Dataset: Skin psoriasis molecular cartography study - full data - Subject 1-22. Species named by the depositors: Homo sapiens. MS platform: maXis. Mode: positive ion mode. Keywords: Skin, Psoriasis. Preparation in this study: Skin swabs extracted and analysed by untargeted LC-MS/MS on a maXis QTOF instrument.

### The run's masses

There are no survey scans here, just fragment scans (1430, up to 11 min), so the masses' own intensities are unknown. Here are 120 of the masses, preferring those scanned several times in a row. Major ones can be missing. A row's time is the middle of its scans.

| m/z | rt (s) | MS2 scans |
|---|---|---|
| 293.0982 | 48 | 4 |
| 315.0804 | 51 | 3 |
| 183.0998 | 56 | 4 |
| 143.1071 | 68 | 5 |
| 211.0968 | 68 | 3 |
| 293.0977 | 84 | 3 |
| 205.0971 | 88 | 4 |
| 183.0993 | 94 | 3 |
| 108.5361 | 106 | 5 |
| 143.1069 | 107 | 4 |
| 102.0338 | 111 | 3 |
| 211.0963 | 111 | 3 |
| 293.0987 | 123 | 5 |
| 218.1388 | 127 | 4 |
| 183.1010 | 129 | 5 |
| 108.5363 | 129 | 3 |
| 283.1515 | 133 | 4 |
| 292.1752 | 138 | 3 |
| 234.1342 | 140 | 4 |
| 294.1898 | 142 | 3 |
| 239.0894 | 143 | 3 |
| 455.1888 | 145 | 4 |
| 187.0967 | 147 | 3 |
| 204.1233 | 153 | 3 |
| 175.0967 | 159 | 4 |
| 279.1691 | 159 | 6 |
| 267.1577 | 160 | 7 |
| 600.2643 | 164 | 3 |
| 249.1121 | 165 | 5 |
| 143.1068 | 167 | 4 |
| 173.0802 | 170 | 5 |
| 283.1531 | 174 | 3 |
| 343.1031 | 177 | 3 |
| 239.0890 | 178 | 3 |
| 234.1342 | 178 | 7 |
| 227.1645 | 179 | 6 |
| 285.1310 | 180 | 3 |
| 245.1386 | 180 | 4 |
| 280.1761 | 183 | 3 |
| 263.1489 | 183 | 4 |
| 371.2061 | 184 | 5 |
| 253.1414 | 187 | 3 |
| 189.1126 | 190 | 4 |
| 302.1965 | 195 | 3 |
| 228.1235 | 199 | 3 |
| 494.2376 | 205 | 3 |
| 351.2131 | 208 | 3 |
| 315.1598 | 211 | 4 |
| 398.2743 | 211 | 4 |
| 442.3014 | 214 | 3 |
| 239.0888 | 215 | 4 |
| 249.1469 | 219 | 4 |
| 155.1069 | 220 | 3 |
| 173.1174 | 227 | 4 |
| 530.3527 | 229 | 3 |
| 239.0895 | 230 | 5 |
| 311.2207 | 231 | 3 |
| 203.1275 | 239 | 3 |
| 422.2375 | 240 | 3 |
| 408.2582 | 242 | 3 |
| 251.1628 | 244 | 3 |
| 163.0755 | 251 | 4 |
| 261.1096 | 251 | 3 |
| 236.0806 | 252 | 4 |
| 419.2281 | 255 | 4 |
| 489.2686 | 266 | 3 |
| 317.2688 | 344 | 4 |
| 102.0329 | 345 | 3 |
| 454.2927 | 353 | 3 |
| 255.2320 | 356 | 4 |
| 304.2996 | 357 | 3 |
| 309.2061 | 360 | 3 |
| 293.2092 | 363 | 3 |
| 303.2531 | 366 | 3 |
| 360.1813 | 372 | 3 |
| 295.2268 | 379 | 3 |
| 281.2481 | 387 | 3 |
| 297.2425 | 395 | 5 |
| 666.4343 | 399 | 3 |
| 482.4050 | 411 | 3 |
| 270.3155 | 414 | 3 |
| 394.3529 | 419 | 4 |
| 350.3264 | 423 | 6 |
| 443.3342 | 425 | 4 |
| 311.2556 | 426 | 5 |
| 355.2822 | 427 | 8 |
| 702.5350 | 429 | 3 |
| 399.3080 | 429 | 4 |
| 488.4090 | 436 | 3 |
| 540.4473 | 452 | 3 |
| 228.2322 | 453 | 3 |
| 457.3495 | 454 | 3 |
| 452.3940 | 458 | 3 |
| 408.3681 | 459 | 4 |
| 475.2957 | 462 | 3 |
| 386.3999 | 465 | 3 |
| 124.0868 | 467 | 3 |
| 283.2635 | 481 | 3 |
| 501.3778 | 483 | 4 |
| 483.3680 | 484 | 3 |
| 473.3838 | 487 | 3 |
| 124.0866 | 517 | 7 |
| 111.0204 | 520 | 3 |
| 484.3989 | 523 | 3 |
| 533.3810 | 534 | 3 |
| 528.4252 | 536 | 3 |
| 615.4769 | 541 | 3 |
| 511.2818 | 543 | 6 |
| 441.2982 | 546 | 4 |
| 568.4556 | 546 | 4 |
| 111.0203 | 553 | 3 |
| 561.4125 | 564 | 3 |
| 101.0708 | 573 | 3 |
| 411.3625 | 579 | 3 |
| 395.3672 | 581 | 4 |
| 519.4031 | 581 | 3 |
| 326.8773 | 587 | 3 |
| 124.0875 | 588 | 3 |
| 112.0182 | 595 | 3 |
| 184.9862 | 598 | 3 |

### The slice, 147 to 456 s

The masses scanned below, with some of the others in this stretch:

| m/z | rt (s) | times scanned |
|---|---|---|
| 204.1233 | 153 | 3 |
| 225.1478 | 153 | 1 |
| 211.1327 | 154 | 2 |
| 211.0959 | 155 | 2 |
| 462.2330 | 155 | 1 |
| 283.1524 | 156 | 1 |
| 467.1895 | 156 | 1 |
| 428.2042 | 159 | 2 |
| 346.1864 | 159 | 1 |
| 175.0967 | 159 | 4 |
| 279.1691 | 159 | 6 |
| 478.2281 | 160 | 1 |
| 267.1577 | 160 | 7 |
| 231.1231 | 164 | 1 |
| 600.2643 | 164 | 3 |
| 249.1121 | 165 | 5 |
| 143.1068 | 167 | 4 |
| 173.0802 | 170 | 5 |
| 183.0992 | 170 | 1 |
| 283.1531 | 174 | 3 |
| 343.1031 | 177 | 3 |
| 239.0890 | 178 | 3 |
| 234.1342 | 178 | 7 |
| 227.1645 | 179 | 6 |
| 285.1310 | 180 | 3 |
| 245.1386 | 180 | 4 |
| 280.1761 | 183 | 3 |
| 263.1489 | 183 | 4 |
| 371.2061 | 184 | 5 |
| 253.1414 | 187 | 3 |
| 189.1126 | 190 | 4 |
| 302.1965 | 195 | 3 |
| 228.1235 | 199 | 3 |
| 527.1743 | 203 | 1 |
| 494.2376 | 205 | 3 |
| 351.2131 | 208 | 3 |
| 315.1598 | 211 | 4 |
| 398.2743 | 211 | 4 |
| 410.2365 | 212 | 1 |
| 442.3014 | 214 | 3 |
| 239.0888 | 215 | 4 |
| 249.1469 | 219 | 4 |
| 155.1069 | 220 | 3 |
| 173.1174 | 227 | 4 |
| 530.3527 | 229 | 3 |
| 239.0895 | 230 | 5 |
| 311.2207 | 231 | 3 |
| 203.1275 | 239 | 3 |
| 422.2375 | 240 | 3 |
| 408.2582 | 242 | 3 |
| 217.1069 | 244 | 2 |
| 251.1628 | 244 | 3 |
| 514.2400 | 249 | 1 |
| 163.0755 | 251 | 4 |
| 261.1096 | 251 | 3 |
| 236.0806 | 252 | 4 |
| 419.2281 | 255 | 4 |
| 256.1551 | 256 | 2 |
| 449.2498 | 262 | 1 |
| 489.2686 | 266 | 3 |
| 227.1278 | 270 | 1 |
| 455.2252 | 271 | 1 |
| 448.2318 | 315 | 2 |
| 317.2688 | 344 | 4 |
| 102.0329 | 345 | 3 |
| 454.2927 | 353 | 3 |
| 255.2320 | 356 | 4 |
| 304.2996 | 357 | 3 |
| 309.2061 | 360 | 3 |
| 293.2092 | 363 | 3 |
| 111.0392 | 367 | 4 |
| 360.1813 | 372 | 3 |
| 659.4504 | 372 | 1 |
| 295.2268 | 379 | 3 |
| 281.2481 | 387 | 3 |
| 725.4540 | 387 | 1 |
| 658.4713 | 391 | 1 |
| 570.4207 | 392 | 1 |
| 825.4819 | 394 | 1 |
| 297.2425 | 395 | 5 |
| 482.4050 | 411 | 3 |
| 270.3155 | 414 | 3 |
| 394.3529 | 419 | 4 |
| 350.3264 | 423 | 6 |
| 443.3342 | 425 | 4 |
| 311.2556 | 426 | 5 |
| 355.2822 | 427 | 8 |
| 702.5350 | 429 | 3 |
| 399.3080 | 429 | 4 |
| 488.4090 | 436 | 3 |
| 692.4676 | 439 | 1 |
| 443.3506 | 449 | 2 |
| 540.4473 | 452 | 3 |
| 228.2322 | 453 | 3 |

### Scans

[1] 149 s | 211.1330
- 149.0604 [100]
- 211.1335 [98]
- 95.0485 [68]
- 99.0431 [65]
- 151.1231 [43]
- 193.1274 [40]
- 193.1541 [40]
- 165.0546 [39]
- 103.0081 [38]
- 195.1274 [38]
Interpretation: C12H19O3+; most likely C12H18O3 as [M+H]+. No structure assigned. Much of the strong signal is not assigned to this ion.

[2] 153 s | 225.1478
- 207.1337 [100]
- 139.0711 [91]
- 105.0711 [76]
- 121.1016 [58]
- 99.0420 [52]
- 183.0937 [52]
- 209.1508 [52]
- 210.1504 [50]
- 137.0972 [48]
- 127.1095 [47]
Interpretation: Best ion formula, uncertain: C13H21O3+. Much of the strong signal is not assigned to this ion.

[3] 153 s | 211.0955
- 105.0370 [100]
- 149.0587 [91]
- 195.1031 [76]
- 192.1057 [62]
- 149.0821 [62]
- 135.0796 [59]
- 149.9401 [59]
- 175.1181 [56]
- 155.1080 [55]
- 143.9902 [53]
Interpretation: Best ion formula, uncertain: C11H15O4+. This scan alone may not settle the call. Much of the strong signal is not assigned to this ion.

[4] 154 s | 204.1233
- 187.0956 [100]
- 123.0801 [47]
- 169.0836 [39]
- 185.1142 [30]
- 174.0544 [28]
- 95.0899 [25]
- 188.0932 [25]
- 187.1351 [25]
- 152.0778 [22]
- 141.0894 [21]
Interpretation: Ion formula C9H18NO4+; adduct and structure open.

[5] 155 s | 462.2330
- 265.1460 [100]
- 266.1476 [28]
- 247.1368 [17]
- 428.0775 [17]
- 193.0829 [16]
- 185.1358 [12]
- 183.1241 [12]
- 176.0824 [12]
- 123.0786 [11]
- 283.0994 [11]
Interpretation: Best ion formula, uncertain: C21H36NO10+.

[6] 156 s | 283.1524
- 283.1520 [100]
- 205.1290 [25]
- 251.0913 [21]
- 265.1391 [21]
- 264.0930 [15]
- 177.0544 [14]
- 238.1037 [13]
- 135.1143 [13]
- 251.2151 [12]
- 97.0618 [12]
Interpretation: Best ion formula, uncertain: C15H23O5+. This scan alone may not settle the call. Much of the strong signal is not assigned to this ion.

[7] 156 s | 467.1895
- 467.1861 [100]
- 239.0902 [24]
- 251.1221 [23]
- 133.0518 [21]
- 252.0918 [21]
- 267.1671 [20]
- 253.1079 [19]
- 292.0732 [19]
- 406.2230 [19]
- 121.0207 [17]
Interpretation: Best ion formula, uncertain: C21H32NaO10+. This ion alone may not settle the call. Much of the strong signal is not assigned to this ion.

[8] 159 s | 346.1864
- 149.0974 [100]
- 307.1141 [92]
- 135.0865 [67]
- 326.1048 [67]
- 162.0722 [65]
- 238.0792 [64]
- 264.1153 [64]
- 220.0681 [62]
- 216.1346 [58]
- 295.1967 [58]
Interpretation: Best ion formula, uncertain: C16H28NO7+. Much of the strong signal is not assigned to this ion.

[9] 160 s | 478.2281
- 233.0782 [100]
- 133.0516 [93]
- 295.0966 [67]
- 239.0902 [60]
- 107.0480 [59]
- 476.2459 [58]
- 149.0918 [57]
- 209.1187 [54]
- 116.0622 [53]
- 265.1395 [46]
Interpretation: Best ion formula, uncertain: C21H36NO11+.

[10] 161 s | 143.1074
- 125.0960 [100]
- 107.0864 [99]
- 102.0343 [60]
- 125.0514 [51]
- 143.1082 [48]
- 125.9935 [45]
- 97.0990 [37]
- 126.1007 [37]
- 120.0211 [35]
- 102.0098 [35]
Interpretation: Best ion formula, uncertain: C8H15O2+.

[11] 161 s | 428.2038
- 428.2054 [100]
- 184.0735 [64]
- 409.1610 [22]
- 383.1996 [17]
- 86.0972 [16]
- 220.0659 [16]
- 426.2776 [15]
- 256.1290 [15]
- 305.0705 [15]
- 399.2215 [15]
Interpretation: Best ion formula, uncertain: C17H35NO9P+. This scan alone may not settle the call.

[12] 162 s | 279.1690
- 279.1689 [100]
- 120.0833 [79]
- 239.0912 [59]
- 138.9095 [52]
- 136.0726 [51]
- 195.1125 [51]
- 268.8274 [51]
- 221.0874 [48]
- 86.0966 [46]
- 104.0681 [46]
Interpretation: Best ion formula, uncertain: C15H23N2O3+. This scan alone may not settle the call. Much of the strong signal is not assigned to this ion.

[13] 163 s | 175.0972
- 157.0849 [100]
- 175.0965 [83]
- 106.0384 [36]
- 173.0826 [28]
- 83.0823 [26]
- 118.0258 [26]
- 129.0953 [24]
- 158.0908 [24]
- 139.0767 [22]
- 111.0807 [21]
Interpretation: C8H15O4+; most likely C8H14O4 as [M+H]+. No structure assigned.

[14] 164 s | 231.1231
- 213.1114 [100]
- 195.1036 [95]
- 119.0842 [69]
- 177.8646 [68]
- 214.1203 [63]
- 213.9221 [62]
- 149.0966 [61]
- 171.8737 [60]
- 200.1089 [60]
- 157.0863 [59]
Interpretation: Mass differences fit H2O to 213.1114. No formula scored well. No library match.

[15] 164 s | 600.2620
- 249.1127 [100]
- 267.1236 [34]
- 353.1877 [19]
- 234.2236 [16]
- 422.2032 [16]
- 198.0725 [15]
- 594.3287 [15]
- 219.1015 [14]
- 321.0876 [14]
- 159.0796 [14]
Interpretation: [M+NH4]+ of C28H38O13; a weak lead is Lyoniresinol 9'-glucoside, COc1cc(C2c3c(cc(OC)c(O)c3OC)CC(CO)C2COC2OC(CO)C(O)C(O)C2O)cc(OC)c1O or something close to it. Confidence 0.52.
Candidates for C28H38O13 [M+NH4]+, with the chance of each: Lyoniresinol 9'-glucoside, COc1cc(C2c3c(cc(OC)c(O)c3OC)CC(CO)C2COC2OC(CO)C(O)C(O)C2O)cc(OC)c1O: 0.32 | 5,5'-Dimethoxylariciresinol 4-O-glucoside, COc1cc(CC2COC(c3cc(OC)c(OC4OC(CO)C(O)C(O)C4O)c(OC)c3)C2CO)cc(OC)c1O: 0.03 | something else: 0.65
Assigned peaks: m/z 159.0796 C11H11O+ | m/z 219.1015 C13H15O3+ | m/z 249.1127 C14H17O4+ | m/z 267.1236 C14H19O5+ | m/z 422.2032 C18H32NO10+

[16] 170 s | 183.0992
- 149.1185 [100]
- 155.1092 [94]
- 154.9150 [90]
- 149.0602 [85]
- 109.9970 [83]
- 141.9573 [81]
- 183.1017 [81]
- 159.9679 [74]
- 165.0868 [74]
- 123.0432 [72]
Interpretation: Best ion formula, uncertain: C6H11N6O+. This scan alone may not settle the call. Much of the strong signal is not assigned to this ion.

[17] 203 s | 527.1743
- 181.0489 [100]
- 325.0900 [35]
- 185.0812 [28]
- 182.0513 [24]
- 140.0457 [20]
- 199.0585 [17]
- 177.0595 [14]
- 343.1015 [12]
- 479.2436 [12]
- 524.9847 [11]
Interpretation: Ion formula C24H31O13+; adduct and structure open. Confidence 0.93.
Assigned peaks: m/z 140.0457 C7H8O3+• | m/z 181.0489 C9H9O4+ | m/z 185.0812 C9H13O4+ | m/z 199.0585 C9H11O5+ | m/z 325.0900 C15H17O8+ | m/z 343.1015 C15H19O9+

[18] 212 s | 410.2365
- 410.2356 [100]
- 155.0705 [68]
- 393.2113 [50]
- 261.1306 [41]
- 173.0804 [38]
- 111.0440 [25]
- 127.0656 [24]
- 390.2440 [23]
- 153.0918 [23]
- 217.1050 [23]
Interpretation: Best ion formula, uncertain: C18H36NO9+. This scan alone may not settle the call.

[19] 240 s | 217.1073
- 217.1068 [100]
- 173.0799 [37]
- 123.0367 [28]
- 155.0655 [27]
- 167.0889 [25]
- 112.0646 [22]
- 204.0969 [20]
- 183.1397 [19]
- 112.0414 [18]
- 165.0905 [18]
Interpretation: Best ion formula, uncertain: C10H17O5+. This ion alone may not settle the call. Much of the strong signal is not assigned to this ion.

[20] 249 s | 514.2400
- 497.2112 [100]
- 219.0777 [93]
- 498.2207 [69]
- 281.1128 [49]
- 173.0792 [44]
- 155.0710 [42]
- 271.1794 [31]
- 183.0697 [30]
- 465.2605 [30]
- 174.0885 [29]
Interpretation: Mass differences fit NH3 to 497.2112. No formula scored well. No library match.

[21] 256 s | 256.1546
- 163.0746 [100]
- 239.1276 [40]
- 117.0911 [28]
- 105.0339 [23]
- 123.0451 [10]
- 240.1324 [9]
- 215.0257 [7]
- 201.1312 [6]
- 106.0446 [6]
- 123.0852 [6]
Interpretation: C13H22NO4+; most likely C13H18O4 as [M+NH4]+. No structure assigned. Confidence 0.94.
Assigned peaks: m/z 105.0339 C7H5O+ | m/z 117.0911 C6H13O2+ | m/z 123.0451 C7H7O2+ | m/z 163.0746 C10H11O2+ | m/z 239.1276 C13H19O4+ (loss of NH3)

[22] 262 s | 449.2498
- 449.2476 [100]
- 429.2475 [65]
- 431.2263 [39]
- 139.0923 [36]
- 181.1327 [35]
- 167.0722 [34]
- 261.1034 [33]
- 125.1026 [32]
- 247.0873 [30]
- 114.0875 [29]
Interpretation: Best ion formula, uncertain: C23H38NaO7+. This ion alone may not settle the call. Much of the strong signal is not assigned to this ion.

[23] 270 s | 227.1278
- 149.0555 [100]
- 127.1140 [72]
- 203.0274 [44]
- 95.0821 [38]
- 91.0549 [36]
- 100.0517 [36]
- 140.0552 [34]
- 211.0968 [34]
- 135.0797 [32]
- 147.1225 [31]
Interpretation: Best ion formula, uncertain: C12H19O4+. This scan alone may not settle the call. Much of the strong signal is not assigned to this ion.

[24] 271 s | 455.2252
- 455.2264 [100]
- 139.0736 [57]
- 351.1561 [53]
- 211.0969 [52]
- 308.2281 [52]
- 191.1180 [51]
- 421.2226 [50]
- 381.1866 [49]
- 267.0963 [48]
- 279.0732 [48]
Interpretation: Best ion formula, uncertain: C21H36NaO9+. This ion alone may not settle the call.

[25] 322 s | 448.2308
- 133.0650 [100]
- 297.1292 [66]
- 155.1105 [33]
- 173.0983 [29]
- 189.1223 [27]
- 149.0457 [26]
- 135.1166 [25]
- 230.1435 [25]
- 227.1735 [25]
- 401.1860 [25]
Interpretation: Low-mass fragments fit 135.1166 C10H15+. No formula scored well. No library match.

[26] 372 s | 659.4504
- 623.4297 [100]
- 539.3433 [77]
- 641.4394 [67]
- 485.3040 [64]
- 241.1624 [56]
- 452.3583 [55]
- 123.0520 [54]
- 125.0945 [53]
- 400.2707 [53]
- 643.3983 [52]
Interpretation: Level 4: C33H55FN10O3 | [M+H]+.
Assigned peaks: m/z 539.3433 C28H43N8O3+ | m/z 623.4297 C33H52FN10O+ (loss of 2 H2O) | m/z 641.4394 C33H54FN10O2+ (loss of H2O)

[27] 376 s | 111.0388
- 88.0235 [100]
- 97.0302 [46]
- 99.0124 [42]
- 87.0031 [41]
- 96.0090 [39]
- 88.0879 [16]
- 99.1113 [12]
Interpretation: No formula scored well. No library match.

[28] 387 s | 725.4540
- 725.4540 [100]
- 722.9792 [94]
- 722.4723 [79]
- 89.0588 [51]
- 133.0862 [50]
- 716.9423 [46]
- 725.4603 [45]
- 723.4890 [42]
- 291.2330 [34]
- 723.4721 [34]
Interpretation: Low-mass fragments fit 89.0588 C4H9O2+. No formula scored well. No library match.

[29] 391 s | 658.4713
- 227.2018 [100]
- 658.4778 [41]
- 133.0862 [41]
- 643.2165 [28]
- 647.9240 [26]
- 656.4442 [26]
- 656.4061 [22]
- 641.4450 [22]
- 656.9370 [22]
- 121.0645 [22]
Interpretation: Mass differences fit NH3 to 641.4450. No formula scored well. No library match.

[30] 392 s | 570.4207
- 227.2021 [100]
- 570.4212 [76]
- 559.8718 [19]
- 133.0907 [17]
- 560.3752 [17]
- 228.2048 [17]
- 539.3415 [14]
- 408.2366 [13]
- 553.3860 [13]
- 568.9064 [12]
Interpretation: [M+NH4]+ of C28H56O10; a weak lead is CCCCCCCCCCCC(=O)OCCOCCOCCOCCOCCOCCOCCOCCO or something close to it.

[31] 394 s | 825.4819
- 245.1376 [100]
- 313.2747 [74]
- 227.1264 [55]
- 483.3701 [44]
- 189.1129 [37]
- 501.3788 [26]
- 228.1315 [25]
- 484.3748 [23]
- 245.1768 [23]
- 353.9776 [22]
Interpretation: Mass differences fit C12H20O10 to 501.3788. No formula scored well. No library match.

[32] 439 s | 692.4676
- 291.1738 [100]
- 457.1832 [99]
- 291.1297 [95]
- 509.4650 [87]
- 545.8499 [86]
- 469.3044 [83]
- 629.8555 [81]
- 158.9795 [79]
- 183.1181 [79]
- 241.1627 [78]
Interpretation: Level 4: C39H67NO7P+.
Assigned peaks: m/z 469.3044 C26H46O5P+

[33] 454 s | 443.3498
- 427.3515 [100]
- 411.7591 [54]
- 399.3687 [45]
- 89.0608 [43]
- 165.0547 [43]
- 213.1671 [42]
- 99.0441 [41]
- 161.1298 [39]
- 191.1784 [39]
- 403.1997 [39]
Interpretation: Best ion formula, uncertain: C29H47O3+. This scan alone may not settle the call. Much of the strong signal is not assigned to this ion.

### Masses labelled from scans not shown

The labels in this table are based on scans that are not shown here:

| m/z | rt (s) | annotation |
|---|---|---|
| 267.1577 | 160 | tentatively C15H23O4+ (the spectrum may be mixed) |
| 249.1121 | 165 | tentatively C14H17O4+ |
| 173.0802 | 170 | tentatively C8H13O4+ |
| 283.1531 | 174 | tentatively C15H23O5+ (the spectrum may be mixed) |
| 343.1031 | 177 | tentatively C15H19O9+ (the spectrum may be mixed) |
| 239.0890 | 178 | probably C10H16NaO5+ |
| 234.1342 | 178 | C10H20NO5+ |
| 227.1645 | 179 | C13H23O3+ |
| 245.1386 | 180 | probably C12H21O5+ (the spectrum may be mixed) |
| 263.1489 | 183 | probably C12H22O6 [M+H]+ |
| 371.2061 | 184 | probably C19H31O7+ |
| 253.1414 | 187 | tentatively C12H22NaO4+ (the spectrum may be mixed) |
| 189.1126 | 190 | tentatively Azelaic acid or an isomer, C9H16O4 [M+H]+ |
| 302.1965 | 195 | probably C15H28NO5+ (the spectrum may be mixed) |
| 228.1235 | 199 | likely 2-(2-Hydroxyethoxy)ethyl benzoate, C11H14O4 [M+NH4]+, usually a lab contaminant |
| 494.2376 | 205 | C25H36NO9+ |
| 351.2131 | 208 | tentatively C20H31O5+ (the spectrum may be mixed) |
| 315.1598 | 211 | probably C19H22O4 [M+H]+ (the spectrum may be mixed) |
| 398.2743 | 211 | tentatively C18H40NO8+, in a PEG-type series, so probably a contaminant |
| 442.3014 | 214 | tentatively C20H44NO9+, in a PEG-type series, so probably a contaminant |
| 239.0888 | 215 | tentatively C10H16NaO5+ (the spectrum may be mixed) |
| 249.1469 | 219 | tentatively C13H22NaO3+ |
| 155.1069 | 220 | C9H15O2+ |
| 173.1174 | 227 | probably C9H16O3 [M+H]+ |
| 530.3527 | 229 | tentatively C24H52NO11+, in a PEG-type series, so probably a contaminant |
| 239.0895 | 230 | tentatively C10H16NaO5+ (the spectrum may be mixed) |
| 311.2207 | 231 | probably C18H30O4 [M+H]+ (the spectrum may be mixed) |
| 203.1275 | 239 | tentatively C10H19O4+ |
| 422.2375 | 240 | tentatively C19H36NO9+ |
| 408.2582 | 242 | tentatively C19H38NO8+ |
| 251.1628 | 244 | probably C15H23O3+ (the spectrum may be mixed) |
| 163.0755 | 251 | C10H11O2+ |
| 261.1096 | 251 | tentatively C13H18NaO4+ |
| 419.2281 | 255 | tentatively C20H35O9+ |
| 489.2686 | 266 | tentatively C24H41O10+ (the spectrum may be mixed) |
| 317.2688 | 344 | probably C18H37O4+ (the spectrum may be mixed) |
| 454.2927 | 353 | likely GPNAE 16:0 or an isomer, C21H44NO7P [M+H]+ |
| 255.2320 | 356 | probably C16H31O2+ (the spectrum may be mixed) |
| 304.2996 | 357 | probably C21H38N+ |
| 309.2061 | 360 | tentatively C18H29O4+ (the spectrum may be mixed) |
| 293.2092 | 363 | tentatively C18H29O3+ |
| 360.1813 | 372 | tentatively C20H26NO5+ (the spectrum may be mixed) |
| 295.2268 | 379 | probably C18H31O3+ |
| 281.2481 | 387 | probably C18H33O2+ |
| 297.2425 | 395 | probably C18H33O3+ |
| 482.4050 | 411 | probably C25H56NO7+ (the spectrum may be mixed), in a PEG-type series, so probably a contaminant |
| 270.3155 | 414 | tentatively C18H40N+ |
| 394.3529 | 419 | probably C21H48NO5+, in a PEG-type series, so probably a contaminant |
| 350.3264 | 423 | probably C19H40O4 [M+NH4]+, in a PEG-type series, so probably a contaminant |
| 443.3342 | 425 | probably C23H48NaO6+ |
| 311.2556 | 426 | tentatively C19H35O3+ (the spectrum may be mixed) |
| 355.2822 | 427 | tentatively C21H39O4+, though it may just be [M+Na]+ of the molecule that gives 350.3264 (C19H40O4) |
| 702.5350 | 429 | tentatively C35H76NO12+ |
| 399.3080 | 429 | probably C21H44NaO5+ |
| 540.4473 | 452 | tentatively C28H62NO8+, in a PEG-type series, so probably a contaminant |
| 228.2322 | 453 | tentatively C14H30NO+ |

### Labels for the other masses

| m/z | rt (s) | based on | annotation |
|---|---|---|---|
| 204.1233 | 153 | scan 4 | probably C9H18NO4+ |
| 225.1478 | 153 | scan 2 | tentatively C13H21O3+ (the spectrum may be mixed) |
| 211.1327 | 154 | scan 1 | probably C12H18O3 [M+H]+ (the spectrum may be mixed) |
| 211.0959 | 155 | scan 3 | tentatively C11H15O4+ (the spectrum may be mixed) |
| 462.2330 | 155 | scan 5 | tentatively C21H36NO10+ |
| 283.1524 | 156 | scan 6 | tentatively C15H23O5+ (the spectrum may be mixed) |
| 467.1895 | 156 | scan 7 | tentatively C21H32NaO10+ (the spectrum may be mixed) |
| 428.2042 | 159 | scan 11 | tentatively C17H35NO9P+ |
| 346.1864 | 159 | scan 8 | tentatively C16H28NO7+ (the spectrum may be mixed) |
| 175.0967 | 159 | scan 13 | probably C8H14O4 [M+H]+ |
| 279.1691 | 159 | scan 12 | tentatively C15H23N2O3+ (the spectrum may be mixed) |
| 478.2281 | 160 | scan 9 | tentatively C21H36NO11+ |
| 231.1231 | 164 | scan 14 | unknown |
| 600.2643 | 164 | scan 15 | tentatively Lyoniresinol 9'-glucoside or an isomer, C28H38O13 [M+NH4]+ |
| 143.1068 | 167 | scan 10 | tentatively C8H15O2+ |
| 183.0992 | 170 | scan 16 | tentatively C6H11N6O+ (the spectrum may be mixed) |
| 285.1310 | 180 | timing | probably [M+Na]+ of the molecule that gives 263.1489 (C12H22O6) |
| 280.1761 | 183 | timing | probably [M+NH4]+ of the molecule that gives 263.1489 (C12H22O6) |
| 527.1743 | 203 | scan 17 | C24H31O13+ |
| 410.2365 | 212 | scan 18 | tentatively C18H36NO9+, in a PEG-type series, so probably a contaminant |
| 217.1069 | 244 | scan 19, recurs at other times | tentatively C10H17O5+ (the spectrum may be mixed) (perhaps background, or a peak's tail) |
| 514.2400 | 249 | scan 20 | unknown |
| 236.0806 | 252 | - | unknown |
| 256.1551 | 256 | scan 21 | probably C13H18O4 [M+NH4]+ |
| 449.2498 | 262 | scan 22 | tentatively C23H38NaO7+ (the spectrum may be mixed) |
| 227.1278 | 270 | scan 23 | tentatively C12H19O4+ (the spectrum may be mixed) |
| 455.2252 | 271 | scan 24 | tentatively C21H36NaO9+ |
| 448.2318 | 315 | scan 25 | unknown |
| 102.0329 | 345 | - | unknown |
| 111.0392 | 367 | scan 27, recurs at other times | unknown (perhaps background, or a peak's tail) |
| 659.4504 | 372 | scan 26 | probably C33H55FN10O3 [M+H]+ |
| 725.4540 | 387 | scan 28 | unknown |
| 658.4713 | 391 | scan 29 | unknown |
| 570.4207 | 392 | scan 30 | tentatively CCCCCCCCCCCC(=O)OCCOCCOCCOCCOCCOCCOCCOCCO or an isomer, C28H56O10 [M+NH4]+, usually a lab contaminant |
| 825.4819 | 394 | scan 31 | unknown |
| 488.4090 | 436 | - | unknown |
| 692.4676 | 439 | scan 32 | C39H67NO7P+ |
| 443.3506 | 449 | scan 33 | tentatively C29H47O3+ (the spectrum may be mixed) |

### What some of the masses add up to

- At 183 s, 3 masses probably come from one molecule, C12H22O6: 263.1489 [M+H]+, 285.1310 [M+Na]+ and 280.1761 [M+NH4]+.